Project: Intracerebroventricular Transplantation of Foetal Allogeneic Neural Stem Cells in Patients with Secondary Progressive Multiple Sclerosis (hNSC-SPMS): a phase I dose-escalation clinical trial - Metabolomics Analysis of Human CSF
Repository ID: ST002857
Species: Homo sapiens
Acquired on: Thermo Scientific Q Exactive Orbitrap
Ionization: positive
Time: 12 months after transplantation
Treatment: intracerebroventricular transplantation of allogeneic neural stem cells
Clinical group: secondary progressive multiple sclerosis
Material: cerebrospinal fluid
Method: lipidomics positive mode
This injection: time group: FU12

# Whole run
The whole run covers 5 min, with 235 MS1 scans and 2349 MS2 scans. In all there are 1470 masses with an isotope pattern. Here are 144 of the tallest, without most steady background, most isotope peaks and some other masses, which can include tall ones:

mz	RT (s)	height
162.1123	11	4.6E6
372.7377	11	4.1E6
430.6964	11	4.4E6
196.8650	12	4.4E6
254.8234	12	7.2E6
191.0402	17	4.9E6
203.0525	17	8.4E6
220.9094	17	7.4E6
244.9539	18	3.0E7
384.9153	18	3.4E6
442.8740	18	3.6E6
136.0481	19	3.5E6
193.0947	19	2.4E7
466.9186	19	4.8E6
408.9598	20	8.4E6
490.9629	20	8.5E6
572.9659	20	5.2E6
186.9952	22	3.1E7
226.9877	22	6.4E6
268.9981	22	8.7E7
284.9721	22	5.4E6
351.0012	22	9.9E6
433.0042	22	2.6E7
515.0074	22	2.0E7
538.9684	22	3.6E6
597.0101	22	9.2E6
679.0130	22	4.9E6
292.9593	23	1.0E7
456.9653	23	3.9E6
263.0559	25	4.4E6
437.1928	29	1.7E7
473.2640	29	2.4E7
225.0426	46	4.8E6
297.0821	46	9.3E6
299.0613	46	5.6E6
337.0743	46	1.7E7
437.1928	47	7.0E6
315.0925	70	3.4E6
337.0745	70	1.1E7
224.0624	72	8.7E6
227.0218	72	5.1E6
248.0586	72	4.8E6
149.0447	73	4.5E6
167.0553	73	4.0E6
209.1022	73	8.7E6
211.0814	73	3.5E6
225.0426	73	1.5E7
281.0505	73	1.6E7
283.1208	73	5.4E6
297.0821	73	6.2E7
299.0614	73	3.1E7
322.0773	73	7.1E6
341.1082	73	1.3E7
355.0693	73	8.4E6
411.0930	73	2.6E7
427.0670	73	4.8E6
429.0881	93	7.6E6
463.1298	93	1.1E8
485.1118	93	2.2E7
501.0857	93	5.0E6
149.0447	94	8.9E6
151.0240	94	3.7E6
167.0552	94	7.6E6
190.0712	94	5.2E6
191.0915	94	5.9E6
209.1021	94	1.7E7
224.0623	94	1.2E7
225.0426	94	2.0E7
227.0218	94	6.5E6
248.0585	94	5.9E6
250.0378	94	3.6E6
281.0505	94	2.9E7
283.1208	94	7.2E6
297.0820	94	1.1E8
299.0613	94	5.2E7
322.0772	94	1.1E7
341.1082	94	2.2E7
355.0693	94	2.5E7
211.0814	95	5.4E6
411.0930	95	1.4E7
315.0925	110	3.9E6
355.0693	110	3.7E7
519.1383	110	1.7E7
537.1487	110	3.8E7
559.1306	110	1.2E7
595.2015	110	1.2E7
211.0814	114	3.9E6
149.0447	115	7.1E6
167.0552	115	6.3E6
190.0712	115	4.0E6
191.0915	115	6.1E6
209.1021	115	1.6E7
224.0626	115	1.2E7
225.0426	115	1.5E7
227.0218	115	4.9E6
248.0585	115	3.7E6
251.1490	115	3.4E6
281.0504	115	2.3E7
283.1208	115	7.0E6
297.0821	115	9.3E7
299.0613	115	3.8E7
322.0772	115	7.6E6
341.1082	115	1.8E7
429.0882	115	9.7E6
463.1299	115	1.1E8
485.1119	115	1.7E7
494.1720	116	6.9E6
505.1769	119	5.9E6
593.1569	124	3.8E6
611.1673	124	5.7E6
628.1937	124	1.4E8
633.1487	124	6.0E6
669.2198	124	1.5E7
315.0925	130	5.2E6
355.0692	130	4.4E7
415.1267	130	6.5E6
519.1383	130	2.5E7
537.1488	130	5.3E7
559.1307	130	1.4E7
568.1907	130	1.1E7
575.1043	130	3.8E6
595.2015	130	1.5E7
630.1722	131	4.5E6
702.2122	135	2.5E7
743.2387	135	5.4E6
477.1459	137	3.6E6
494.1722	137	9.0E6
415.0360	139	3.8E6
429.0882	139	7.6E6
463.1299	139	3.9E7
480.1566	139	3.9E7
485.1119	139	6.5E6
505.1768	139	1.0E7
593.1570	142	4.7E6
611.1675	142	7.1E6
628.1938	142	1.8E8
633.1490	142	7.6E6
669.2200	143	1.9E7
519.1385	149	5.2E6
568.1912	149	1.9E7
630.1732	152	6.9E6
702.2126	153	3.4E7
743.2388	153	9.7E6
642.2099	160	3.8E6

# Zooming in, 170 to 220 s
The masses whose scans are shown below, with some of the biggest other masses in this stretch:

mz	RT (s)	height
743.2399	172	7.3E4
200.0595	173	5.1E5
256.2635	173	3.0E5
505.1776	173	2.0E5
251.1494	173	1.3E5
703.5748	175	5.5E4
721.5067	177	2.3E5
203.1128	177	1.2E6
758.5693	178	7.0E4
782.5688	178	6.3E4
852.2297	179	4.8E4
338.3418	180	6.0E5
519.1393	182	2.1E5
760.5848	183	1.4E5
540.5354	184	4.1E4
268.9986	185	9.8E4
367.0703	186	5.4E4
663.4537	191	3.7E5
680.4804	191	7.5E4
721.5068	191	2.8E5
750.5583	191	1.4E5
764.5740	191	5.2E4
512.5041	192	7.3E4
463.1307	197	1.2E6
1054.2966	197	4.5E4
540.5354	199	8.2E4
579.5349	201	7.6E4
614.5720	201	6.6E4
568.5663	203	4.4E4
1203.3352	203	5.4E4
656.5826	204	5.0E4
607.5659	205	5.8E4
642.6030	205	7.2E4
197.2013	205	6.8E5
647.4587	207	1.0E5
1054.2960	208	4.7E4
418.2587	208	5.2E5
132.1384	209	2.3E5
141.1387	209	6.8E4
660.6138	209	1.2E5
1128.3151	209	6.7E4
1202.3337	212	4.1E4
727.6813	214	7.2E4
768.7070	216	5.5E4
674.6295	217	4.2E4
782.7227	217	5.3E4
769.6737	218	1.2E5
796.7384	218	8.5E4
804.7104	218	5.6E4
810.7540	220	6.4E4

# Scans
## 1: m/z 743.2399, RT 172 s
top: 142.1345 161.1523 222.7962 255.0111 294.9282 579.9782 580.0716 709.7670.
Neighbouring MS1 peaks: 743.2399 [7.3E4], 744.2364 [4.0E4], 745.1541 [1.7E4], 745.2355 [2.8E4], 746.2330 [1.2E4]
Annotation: Tentative composition C33H43O19+. A better scan would help confirm this. Some main peaks are unassigned, so the spectrum may be mixed.

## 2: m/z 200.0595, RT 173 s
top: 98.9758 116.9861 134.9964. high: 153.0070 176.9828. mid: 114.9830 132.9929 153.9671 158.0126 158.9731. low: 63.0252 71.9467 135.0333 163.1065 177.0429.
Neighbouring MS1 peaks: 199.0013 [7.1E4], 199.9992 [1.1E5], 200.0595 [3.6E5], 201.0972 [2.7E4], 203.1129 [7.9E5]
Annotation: Reads as calcium adduct ion (CaC8H13N2Na+).

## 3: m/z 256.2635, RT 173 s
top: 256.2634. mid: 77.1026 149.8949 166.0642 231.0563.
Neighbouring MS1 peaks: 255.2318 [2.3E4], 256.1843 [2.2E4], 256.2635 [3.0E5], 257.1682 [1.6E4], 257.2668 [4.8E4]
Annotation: Tentative composition C16H34NO+.

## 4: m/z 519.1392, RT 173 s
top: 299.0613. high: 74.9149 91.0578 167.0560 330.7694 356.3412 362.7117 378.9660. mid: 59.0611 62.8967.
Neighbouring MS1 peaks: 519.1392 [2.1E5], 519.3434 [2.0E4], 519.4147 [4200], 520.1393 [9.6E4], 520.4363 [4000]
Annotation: Likely siloxane background ion. A better scan would help confirm this.

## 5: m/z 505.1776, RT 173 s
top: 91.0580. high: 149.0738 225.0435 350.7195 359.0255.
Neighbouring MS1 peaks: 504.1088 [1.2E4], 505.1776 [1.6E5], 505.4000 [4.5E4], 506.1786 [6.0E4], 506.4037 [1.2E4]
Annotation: Likely siloxane background ion. A better scan would help confirm this.

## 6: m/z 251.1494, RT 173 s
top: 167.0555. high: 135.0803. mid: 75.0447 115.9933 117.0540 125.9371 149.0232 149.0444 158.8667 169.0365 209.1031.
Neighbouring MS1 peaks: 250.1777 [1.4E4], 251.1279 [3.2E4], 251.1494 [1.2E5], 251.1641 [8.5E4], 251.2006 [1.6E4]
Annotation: Unassigned. The spectrum may be mixed.

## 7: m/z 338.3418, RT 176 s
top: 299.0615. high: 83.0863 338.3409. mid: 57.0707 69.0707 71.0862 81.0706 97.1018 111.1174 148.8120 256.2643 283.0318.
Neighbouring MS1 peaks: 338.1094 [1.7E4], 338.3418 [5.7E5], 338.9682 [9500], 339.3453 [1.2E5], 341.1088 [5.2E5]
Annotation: Assigned ions: 83.0863 C6H11+, 69.0707 C5H9+. Composition C22H44NO+; not identified further. Class: Fatty Acyls.

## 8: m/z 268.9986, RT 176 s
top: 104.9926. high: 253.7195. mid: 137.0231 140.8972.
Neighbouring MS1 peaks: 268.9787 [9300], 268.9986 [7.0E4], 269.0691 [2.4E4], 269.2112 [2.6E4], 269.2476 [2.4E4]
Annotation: Reads as salt cluster ion (C6H9O6Na4+). A better scan would help confirm this. The spectrum may be mixed.

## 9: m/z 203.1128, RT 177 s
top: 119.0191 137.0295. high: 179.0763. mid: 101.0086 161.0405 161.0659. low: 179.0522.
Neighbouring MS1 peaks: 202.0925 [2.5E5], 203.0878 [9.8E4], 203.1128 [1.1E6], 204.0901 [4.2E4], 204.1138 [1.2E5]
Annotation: Reads as magnesium adduct ion (MgC8H19O4+).

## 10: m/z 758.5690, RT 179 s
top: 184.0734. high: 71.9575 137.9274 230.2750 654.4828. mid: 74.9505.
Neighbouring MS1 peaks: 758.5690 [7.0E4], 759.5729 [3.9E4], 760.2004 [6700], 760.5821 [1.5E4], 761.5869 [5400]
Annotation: Fragments are those of a phosphatidylcholine. Mass fits PC 34:2, C42H80NO8P, as [M+H]+.

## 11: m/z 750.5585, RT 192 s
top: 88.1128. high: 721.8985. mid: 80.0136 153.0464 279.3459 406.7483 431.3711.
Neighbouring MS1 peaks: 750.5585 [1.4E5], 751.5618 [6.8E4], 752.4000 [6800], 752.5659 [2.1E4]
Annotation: Ranked ion formulas (unconfirmed): C47H77NO4P+ 0.15.

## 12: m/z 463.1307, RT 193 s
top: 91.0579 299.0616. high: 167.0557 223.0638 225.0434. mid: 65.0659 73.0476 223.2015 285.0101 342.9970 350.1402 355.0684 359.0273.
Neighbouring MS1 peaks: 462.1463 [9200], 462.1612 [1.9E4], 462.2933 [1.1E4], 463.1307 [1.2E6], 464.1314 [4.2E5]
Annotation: Likely siloxane background ion.

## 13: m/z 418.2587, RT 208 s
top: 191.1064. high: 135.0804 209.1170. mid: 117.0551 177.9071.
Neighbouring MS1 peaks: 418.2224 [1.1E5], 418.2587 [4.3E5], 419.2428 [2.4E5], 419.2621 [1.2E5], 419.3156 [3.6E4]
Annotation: Assigned product ions: 191.1064 C12H15O2+, 135.0804 C9H11O+. C24H36NO5+; most likely C24H32O5 as [M+NH4]+. No structure assigned. Class: Benzene and substituted derivatives.
Chance of each structure for C24H32O5 [M+NH4]+: CCCOCC(O)COc1ccc(C(C)(C)c2ccc(OCC3CO3)cc2)cc1 (27%); CC(C)OCC(O)COc1ccc(C(C)(C)c2ccc(OCC3CO3)cc2)cc1 (in silico) (16%); something else (57%)

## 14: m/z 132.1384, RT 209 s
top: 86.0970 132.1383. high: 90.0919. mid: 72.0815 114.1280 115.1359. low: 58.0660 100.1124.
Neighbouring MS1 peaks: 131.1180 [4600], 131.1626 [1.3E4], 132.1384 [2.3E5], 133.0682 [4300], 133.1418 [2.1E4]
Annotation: Composition C7H18NO+; not identified further. Class: Organonitrogen compounds.

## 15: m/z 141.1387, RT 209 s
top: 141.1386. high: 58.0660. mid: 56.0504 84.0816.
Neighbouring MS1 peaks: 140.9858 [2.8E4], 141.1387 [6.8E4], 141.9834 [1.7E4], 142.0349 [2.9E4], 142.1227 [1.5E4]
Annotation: Fragments: 84.0816 C5H10N+, 58.0660 C3H8N+, 56.0504 C3H6N+. Composition C8H17N2+; not identified further.

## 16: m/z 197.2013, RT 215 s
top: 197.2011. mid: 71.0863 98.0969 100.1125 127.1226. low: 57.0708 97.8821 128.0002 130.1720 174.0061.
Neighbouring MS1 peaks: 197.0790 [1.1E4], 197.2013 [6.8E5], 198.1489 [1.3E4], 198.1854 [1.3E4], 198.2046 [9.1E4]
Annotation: Assigned product ions: 127.1226 C7H15N2+, 100.1125 C6H14N+, 98.0969 C6H12N+, 71.0863 C5H11+, 57.0708 C4H9+. Composition C12H25N2+; not identified further.

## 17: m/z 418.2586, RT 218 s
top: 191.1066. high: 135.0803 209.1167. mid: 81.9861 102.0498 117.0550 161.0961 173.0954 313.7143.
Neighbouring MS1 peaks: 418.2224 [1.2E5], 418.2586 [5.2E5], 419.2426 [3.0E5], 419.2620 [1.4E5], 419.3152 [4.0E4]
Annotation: Fragments: 209.1167 C12H17O3+, 191.1066 C12H15O2+, 135.0803 C9H11O+, 117.0550 C5H9O3+. Composition C24H36NO5+; not identified further. Class: Benzene and substituted derivatives.

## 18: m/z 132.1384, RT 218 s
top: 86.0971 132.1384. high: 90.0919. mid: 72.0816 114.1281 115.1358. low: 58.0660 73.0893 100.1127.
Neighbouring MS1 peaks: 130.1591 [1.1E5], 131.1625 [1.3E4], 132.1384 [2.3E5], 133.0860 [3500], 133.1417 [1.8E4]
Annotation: Peaks explained: 90.0919 C4H12NO+, 86.0971 C5H12N+, 72.0816 C4H10N+. Composition C7H18NO+; not identified further. Class: Organonitrogen compounds.

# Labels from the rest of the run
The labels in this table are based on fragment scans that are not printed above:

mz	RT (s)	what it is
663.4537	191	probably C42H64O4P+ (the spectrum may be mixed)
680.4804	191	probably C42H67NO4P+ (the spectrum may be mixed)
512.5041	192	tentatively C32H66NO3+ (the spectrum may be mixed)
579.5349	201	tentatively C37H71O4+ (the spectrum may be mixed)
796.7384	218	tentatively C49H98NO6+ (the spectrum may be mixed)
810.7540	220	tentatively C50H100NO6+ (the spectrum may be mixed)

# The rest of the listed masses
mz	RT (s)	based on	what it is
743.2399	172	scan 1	tentatively C33H43O19+ (the spectrum may be mixed)
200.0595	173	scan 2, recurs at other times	probably a calcium adduct ion (perhaps background, or a peak's tail)
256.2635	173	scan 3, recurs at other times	tentatively C16H34NO+ (perhaps background, or a peak's tail)
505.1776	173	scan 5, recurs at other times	probably a siloxane background ion (perhaps background, or a peak's tail)
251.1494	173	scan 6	unknown
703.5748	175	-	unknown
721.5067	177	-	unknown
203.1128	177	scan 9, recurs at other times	probably a magnesium adduct ion (perhaps background, or a peak's tail)
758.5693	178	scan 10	PC 34:2, C42H80NO8P [M+H]+
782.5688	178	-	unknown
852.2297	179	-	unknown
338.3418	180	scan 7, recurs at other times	C22H44NO+ (perhaps background, or a peak's tail)
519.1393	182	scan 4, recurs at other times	probably a siloxane background ion (perhaps background, or a peak's tail)
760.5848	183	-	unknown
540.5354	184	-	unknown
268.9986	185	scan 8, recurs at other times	probably a salt cluster ion (perhaps background, or a peak's tail)
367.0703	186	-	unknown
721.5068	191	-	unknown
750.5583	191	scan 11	unknown
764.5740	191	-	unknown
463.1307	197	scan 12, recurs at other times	probably a siloxane background ion (perhaps background, or a peak's tail)
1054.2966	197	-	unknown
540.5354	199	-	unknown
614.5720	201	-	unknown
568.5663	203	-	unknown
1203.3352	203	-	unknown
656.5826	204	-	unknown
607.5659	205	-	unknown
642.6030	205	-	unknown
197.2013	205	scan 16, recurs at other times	C12H25N2+ (perhaps background, or a peak's tail)
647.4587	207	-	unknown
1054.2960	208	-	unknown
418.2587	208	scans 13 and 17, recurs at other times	probably C24H32O5 [M+NH4]+ (perhaps background, or a peak's tail)
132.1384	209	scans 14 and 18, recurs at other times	C7H18NO+ (perhaps background, or a peak's tail)
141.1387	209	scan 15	C8H17N2+
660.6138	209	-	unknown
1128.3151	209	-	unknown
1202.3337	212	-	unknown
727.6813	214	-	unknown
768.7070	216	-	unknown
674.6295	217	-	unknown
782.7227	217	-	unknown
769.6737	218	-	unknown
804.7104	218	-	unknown